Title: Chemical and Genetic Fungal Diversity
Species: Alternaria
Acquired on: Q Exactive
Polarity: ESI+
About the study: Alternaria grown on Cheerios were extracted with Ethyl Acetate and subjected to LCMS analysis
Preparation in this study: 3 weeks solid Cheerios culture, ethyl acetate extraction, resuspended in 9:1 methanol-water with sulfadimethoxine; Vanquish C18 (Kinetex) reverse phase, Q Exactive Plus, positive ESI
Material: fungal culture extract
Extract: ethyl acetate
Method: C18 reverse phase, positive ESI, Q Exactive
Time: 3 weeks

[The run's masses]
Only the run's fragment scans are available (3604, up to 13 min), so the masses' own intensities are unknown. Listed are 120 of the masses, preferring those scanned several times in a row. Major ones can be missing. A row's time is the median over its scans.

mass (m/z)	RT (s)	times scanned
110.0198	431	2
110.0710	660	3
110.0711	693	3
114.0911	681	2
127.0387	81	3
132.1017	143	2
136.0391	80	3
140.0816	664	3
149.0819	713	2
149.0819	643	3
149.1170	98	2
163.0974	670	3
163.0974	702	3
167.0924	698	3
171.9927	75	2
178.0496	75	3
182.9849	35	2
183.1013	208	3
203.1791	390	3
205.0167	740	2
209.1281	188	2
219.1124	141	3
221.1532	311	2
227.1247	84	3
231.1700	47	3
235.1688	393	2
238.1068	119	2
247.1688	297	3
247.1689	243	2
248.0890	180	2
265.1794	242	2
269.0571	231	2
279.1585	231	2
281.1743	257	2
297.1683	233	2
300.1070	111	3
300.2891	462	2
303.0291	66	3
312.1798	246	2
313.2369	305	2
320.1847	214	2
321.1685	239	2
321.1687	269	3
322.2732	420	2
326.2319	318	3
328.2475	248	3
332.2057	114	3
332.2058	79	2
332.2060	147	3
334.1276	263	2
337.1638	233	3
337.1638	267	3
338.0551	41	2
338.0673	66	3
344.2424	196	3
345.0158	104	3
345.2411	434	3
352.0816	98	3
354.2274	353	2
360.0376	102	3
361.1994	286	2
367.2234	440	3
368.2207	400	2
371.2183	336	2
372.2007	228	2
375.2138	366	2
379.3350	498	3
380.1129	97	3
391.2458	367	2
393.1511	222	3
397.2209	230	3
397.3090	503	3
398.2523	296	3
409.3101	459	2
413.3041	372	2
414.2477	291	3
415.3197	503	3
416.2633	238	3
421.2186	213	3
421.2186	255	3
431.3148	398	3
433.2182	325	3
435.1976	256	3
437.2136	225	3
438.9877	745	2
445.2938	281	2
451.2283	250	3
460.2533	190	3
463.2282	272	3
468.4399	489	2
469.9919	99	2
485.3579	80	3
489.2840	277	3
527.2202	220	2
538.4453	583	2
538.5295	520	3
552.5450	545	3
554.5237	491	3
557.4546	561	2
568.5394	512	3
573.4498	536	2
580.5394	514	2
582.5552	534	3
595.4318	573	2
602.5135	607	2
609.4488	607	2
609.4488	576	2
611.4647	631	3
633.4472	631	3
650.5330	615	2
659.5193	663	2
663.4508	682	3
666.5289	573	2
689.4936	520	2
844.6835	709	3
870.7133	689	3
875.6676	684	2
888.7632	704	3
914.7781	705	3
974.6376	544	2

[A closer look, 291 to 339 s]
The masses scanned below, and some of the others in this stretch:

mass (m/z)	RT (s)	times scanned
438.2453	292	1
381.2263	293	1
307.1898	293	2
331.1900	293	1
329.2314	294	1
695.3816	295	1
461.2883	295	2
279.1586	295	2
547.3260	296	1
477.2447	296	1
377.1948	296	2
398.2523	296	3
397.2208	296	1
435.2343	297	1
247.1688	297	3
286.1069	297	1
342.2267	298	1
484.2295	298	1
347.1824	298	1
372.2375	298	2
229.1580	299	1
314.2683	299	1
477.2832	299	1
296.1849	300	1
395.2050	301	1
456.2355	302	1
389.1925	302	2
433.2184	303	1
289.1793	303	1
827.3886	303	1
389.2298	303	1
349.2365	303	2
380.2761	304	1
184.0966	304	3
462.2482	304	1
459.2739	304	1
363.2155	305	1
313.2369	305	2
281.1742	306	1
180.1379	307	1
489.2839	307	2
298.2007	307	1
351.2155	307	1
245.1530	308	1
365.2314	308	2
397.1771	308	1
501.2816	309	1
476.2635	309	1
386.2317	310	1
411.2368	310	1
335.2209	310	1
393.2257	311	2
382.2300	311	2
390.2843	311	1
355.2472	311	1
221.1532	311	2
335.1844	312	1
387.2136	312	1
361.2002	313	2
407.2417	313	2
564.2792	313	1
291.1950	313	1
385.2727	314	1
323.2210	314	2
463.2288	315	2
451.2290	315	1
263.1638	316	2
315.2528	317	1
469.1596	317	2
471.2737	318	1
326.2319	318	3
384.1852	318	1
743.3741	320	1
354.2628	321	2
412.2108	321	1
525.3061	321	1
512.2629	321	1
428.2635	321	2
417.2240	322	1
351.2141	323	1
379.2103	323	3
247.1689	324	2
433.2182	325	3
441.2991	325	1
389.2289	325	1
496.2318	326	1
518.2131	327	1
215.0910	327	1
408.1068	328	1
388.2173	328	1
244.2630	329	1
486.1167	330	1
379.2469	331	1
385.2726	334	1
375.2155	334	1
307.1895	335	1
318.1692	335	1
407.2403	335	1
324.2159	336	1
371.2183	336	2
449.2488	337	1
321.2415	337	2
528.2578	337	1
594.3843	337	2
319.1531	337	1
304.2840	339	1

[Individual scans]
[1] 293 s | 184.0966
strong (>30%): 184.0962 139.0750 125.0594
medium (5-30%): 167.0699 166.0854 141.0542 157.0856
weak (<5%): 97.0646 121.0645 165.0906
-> C9H14NO3+; most likely C9H13NO3 as [M+H]+. No structure assigned.
Ranked candidates for C9H13NO3 [M+H]+:
- 3-Aipta, CC(=O)C1=C(O)C(C(C)C)NC1=O 0.15
- none of these 0.85

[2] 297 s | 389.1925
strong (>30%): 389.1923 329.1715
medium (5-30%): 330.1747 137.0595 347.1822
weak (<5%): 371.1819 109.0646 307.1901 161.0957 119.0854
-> C20H30NaO6+; most likely C20H30O6 as [M+Na]+. No structure assigned.
Ranked candidates for C20H30O6 [M+Na]+:
- CC=CC(CC1C(=O)C=CC1(O)CCCCCCCC(=O)O)OC(C)=O 0.19
- CCC1=C(COC(C)=O)C(=O)C(C)(C=C(C)C(OC(C)=O)C(C)CC)O1 0.10
- none of these 0.71

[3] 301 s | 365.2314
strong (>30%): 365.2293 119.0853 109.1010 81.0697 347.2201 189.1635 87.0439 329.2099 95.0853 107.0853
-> Assigned ions: 119.0853 C9H11+, 109.1010 C8H13+, 81.0697 C6H9+. C21H33O5+; most likely C21H32O5 as [M+H]+. No structure assigned.

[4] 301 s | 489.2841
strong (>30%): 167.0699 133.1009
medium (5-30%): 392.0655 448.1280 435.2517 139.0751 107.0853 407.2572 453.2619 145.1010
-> Fragments: 435.2517 C28H35O4+, 167.0699 C9H11O3+, 139.0751 C8H11O2+. The ion is C28H41O7+.

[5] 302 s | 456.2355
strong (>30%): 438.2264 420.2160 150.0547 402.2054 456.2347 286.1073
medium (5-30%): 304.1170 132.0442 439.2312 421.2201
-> Tentative composition C26H34NO6+.

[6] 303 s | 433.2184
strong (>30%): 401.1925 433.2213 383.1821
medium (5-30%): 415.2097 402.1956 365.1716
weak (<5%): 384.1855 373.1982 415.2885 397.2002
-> Losses from the precursor: CH4O to 401.1925. C22H34NaO7+; most likely C22H34O7 as [M+Na]+. No structure assigned.

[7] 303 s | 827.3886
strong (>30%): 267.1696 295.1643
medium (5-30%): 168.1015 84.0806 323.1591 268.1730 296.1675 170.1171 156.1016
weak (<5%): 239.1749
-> Small ions: 170.1171 C9H16NO2+, 156.1016 C8H14NO2+, 84.0806 C5H10N+.

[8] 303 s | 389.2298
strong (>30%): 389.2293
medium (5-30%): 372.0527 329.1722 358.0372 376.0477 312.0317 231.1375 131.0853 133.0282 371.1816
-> Tentative composition C23H33O5+. This scan alone may not settle the call.

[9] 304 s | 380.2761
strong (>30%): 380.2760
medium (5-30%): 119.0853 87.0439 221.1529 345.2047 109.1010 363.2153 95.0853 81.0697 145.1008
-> A weak lead: NAE 18:1;O2, C20H39NO4, [M+Na]+. This ion alone may not settle the call.

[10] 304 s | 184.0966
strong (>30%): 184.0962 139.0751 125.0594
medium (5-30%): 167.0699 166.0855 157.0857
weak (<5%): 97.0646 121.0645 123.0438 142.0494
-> C9H14NO3+; most likely C9H13NO3 as [M+H]+. No structure assigned.
Ranked candidates for C9H13NO3 [M+H]+:
- 3-Aipta, CC(=O)C1=C(O)C(C(C)C)NC1=O 0.15
- none of these 0.85

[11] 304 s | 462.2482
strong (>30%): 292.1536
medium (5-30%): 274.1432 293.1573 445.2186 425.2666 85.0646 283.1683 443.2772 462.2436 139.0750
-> Fragment formulas: 292.1536 C16H22NO4+, 274.1432 C16H20NO3+, 85.0646 C5H9O+. Tentative composition C25H36NO7+.

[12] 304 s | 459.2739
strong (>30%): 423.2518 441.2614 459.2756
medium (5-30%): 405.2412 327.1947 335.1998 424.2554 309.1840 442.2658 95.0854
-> C27H39O6+; most likely C27H38O6 as [M+H]+. No structure assigned.

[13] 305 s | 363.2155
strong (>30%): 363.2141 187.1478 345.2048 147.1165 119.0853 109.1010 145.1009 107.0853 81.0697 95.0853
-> The ion is C21H31O5+.

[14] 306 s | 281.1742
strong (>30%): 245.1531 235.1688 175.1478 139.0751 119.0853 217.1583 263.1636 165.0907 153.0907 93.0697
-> The ion is C16H25O4+.

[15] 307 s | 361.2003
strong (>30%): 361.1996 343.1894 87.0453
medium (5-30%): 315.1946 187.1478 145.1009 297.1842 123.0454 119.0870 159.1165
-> Fragment formulas: 343.1894 C21H27O4+, 315.1946 C20H27O3+, 187.1478 C14H19+, 145.1009 C11H13+. The ion is C21H29O5+.

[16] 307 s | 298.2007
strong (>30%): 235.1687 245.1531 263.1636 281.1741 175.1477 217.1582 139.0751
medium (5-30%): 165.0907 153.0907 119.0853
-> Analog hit: Ambrosic acid | C=C(C(=O)O)C1CC2(C)C(=O)CCC23OC1CC3C | [M+NH4]+ | delta +16.0313 | +CH4. 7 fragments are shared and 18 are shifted. So [M+NH4]+ of C16H24O4. The scaffold is a hypothesis.

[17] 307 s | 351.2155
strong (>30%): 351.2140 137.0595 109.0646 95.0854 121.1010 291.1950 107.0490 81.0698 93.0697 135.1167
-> The ion is C20H31O5+.

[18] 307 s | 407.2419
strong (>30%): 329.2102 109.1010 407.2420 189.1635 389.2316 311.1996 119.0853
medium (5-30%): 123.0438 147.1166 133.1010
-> C23H35O6+; most likely C23H34O6 as [M+H]+. No structure assigned. Likely class: Prenol lipids.

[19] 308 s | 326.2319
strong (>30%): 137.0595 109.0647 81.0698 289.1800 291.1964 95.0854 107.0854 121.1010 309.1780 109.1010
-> Assigned ions: 137.0595 C8H9O2+, 109.0647 C7H9O+, 95.0854 C7H11+, 81.0698 C6H9+. The ion is C18H32NO4+.

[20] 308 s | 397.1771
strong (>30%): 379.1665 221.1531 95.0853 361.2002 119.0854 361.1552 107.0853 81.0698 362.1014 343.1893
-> Losses from the precursor: H2O to 379.1665, HCl to 361.2002, 2 H2O to 361.1552. Small ions: 119.0854 C9H11+, 107.0853 C8H11+, 95.0853 C7H11+, 81.0698 C6H9+. Tentative formulas, best first: C21H30ClO5+, score 0.17.

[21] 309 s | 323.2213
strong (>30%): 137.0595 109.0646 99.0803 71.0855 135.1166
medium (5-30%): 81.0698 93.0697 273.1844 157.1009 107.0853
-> The ion is C19H31O4+.

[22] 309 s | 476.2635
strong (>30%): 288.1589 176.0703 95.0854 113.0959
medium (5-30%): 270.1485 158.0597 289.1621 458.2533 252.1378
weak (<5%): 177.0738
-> Peaks explained: 288.1589 C17H22NO3+, 270.1485 C17H20NO2+, 176.0703 C10H10NO2+, 158.0597 C10H8NO+, 113.0959 C7H13O+, 95.0854 C7H11+. C26H38NO7+; most likely C26H37NO7 as [M+H]+. No structure assigned.

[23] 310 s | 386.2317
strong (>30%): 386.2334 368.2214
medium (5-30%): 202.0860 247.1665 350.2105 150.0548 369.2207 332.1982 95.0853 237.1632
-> Losses from the precursor: H2O to 368.2214, 2 H2O to 350.2105. C23H32NO4+; most likely C23H31NO4 as [M+H]+. No structure assigned.

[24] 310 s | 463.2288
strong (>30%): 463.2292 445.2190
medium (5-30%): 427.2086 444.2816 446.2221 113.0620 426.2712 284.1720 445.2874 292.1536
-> C23H36NaO8+; most likely C23H36O8 as [M+Na]+. No structure assigned.

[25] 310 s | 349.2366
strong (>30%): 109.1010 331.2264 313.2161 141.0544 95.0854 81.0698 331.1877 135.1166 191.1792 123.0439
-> The ion is C21H33O4+.

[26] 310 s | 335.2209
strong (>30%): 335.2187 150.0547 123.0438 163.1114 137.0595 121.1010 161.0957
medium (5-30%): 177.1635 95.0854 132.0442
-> Small ions: 163.1114 C11H15O+, 137.0595 C8H9O2+, 123.0438 C7H7O2+, 95.0854 C7H11+.

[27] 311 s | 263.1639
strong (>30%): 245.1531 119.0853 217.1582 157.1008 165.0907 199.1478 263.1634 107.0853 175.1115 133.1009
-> Assigned product ions: 245.1531 C16H21O2+, 217.1582 C15H21O+, 119.0853 C9H11+. The ion is C16H23O3+.

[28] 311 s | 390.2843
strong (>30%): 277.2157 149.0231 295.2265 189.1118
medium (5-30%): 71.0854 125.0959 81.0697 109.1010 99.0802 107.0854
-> C20H40NO6+; most likely C20H36O6 as [M+NH4]+. No structure assigned.

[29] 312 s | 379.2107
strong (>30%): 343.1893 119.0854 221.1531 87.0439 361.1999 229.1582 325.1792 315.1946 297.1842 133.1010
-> The ion is C21H31O6+.

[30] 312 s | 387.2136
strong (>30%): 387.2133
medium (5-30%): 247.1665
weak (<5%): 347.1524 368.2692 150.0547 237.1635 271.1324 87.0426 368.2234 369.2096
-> Appears at about the same time as scan 3, and the two masses fit one molecule, C21H32O5, as [M+H]+ there and [M+Na]+ here. Assigned ions: 247.1665 C14H24NaO2+, 237.1635 C18H21+. Tentatively Tetrahydrocortisone, CC12CCC(O)CC1CCC1C2C(=O)CC2(C)C1CCC2(O)C(=O)CO (C21H32O5, [M+Na]+).

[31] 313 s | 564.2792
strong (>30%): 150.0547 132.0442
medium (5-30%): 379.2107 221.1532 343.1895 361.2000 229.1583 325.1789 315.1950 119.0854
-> Losses from the precursor: C8H13NO5 to 361.2000. Tentative formulas, best first: C29H42NO10+, score 0.90. Under C29H42NO10+: assigned ions: 379.2107 C21H31O6+, 221.1532 C14H21O2+, 150.0547 C8H8NO2+, 132.0442 C8H6NO+.

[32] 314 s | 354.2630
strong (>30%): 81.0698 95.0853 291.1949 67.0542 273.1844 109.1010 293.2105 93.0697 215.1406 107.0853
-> Assigned ions: 95.0853 C7H11+, 81.0698 C6H9+. The ion is C20H36NO4+.

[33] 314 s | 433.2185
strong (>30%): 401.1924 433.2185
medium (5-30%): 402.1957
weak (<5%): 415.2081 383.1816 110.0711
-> The ion is C22H34NaO7+.

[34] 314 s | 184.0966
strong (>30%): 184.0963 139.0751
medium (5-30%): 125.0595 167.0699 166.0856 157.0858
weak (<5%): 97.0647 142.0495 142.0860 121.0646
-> C9H14NO3+; most likely C9H13NO3 as [M+H]+. No structure assigned.
Ranked candidates for C9H13NO3 [M+H]+:
- 3-Aipta, CC(=O)C1=C(O)C(C(C)C)NC1=O 0.15
- none of these 0.85

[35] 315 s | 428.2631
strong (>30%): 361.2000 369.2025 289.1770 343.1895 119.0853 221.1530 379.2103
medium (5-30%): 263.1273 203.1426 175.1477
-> C22H38NO7+; most likely C22H34O7 as [M+NH4]+. No structure assigned.

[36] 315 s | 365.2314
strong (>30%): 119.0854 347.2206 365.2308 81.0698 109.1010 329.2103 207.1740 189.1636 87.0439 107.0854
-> Appears at about the same time as scan 30, and together they fit one molecule, C21H32O5, as [M+Na]+ there and [M+H]+ here. The ion is then C21H33O5+.

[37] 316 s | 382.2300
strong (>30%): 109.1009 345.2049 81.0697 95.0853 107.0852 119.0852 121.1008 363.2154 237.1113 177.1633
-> Tentative composition C21H33O6+. The selected precursor is its M+1 isotope peak.

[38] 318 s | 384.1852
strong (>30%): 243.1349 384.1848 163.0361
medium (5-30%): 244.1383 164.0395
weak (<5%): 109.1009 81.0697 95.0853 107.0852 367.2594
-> Tentative composition C21H28NaO5+. The selected precursor is its M+1 isotope peak.

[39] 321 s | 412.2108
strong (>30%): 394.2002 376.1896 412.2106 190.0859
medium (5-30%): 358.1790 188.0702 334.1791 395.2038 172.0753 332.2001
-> Peaks explained: 394.2002 C24H28NO4+, 376.1896 C24H26NO3+. The ion is C24H30NO5+.

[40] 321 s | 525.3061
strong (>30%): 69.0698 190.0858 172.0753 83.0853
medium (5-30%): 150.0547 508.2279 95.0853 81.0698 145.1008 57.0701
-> The ion is C28H45O9+. This scan alone may not settle the call.

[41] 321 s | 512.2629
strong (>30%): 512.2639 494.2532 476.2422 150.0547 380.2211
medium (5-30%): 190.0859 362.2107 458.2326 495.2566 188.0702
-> Fragment formulas: 494.2532 C29H36NO6+, 476.2422 C29H34NO5+, 380.2211 C24H30NO3+, 362.2107 C24H28NO2+, 190.0859 C11H12NO2+, 150.0547 C8H8NO2+. The ion is C29H38NO7+.

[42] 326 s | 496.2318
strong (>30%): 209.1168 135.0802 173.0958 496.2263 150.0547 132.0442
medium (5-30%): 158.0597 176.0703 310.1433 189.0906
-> Assigned product ions: 209.1168 C12H17O3+, 173.0958 C12H13O+, 135.0802 C9H11O+. C28H34NO7+; most likely C28H33NO7 as [M+H]+. No structure assigned. Likely class: Benzene and substituted derivatives.
Ranked candidates for C28H33NO7 [M+H]+:
- CC(C)(c1ccc(OCC(O)CO)cc1)c1ccc(OCC(O)CNc2ccccc2C(=O)O)cc1 (in silico) 0.22
- none of these 0.78

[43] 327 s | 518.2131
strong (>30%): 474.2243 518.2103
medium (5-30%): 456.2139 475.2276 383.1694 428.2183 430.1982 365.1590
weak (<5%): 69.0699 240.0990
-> Elutes with scan 42, and together they fit one molecule, C28H33NO7, as [M+H]+ there and [M+Na]+ here. Level 3: C28H33NO7 | [M+Na]+ | Cytochalasine or isomer | CC1CC=CC2C3OC3(C)C(C)C3C(Cc4ccccc4)N=C(O)C23OC(=O)OC=CC(C)(O)C1=O

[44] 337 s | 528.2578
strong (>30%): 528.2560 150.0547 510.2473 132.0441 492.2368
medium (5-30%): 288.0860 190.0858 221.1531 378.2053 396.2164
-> Fragments: 510.2473 C29H36NO7+, 492.2368 C29H34NO6+, 288.0860 C15H14NO5+, 190.0858 C11H12NO2+, 150.0547 C8H8NO2+, 132.0441 C8H6NO+. The ion is C29H38NO8+.

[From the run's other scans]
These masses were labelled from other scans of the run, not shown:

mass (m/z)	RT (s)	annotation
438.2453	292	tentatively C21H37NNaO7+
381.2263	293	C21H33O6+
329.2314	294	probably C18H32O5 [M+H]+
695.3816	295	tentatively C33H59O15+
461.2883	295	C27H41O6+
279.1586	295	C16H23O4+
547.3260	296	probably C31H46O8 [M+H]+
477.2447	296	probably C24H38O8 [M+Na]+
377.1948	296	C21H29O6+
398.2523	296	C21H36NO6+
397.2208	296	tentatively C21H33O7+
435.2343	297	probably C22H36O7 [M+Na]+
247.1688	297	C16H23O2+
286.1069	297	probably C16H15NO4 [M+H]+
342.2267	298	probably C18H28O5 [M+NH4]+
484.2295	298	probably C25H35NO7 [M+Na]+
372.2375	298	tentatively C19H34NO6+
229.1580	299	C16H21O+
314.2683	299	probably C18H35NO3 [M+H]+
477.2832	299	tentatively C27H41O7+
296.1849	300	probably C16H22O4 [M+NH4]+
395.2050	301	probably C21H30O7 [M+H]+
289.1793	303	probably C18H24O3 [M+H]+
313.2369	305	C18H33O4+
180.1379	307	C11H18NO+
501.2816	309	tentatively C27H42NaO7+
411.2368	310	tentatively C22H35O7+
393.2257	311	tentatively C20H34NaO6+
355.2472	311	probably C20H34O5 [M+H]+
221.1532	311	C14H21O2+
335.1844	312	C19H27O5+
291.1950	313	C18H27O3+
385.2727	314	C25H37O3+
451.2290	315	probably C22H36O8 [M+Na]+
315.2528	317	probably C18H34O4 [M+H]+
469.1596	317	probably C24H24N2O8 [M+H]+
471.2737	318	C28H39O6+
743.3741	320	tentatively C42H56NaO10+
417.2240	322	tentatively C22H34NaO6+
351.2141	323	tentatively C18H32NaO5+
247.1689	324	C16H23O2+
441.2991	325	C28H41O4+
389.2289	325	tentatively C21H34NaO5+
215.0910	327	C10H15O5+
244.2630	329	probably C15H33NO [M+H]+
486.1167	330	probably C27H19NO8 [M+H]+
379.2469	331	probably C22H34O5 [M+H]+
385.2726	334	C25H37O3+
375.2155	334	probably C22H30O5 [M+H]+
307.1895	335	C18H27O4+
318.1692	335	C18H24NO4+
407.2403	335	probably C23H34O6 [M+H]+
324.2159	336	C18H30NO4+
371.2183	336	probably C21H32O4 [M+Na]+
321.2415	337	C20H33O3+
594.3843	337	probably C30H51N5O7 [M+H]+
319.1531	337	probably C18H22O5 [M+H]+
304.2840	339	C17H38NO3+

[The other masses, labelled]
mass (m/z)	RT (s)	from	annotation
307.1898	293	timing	probably [M+H-H2O]+ of the molecule that gives 342.2267 (C18H28O5)
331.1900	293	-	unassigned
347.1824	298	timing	probably [M+Na]+ of the molecule that gives 342.2267 (C18H28O5)
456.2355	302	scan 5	tentatively C26H34NO6+
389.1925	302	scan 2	probably C20H30O6 [M+Na]+
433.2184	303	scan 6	probably C22H34O7 [M+Na]+
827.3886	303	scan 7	unassigned
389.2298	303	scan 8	tentatively C23H33O5+
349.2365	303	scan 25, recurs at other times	C21H33O4+ (perhaps background, or a peak's tail)
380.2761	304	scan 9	tentatively NAE 18:1;O2, C20H39NO4 [M+Na]+
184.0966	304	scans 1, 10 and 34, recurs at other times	probably C9H13NO3 [M+H]+ (perhaps background, or a peak's tail)
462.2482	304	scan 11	tentatively C25H36NO7+
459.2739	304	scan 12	probably C27H38O6 [M+H]+
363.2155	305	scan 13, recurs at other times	C21H31O5+ (perhaps background, or a peak's tail)
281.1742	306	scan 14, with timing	probably [M+H]+ of the molecule that gives 298.2007 (C16H24O4)
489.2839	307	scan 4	C28H41O7+
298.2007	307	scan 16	probably C16H24O4 [M+NH4]+
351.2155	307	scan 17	C20H31O5+
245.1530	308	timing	probably [M+H-2H2O]+ of the molecule that gives 298.2007 (C16H24O4)
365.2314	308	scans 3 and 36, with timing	probably [M+H]+ of the molecule that gives 387.2136 (tentatively Tetrahydrocortisone)
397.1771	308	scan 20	unassigned
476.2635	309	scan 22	probably C26H37NO7 [M+H]+
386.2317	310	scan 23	probably C23H31NO4 [M+H]+
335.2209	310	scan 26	unassigned
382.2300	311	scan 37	perhaps an isotope peak of C21H33O6+
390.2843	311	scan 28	probably C20H36O6 [M+NH4]+
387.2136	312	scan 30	tentatively Tetrahydrocortisone, C21H32O5 [M+Na]+
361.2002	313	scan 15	C21H29O5+
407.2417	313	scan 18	probably C23H34O6 [M+H]+
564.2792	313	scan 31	unassigned
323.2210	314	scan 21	C19H31O4+
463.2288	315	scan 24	probably C23H36O8 [M+Na]+
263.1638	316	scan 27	C16H23O3+
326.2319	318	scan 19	C18H32NO4+
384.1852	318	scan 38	perhaps an isotope peak of C21H28NaO5+
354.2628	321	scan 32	C20H36NO4+
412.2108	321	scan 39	C24H30NO5+
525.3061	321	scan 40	probably C28H45O9+
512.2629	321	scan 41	C29H38NO7+
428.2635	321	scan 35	probably C22H34O7 [M+NH4]+
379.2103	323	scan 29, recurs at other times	C21H31O6+ (perhaps background, or a peak's tail)
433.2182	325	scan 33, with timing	probably [M+Na]+ of the molecule that gives 428.2635 (C22H34O7)
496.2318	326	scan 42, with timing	probably [M+H]+ of the molecule that gives 518.2131 (tentatively Cytochalasine or an isomer)
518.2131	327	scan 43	tentatively Cytochalasine or an isomer, C28H33NO7 [M+Na]+
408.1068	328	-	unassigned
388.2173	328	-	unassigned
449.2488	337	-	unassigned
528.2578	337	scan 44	C29H38NO8+

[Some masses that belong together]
- At 298 s, 3 masses probably come from one molecule, C18H28O5: 342.2267 [M+NH4]+, 347.1824 [M+Na]+ and 307.1898 [M+H-H2O]+.
- At 307 s, 3 masses probably come from one molecule, C16H24O4: 298.2007 [M+NH4]+, 281.1742 [M+H]+ and 245.1530 [M+H-2H2O]+.
- At 312 s, 2 masses probably come from one molecule, tentatively Tetrahydrocortisone (C21H32O5): 387.2136 [M+Na]+ and 365.2314 [M+H]+.
- At 321 s, 2 masses probably come from one molecule, C22H34O7: 428.2635 [M+NH4]+ and 433.2182 [M+Na]+.
- At 327 s, 2 masses probably come from one molecule, tentatively Cytochalasine or an isomer (C28H33NO7): 518.2131 [M+Na]+ and 496.2318 [M+H]+.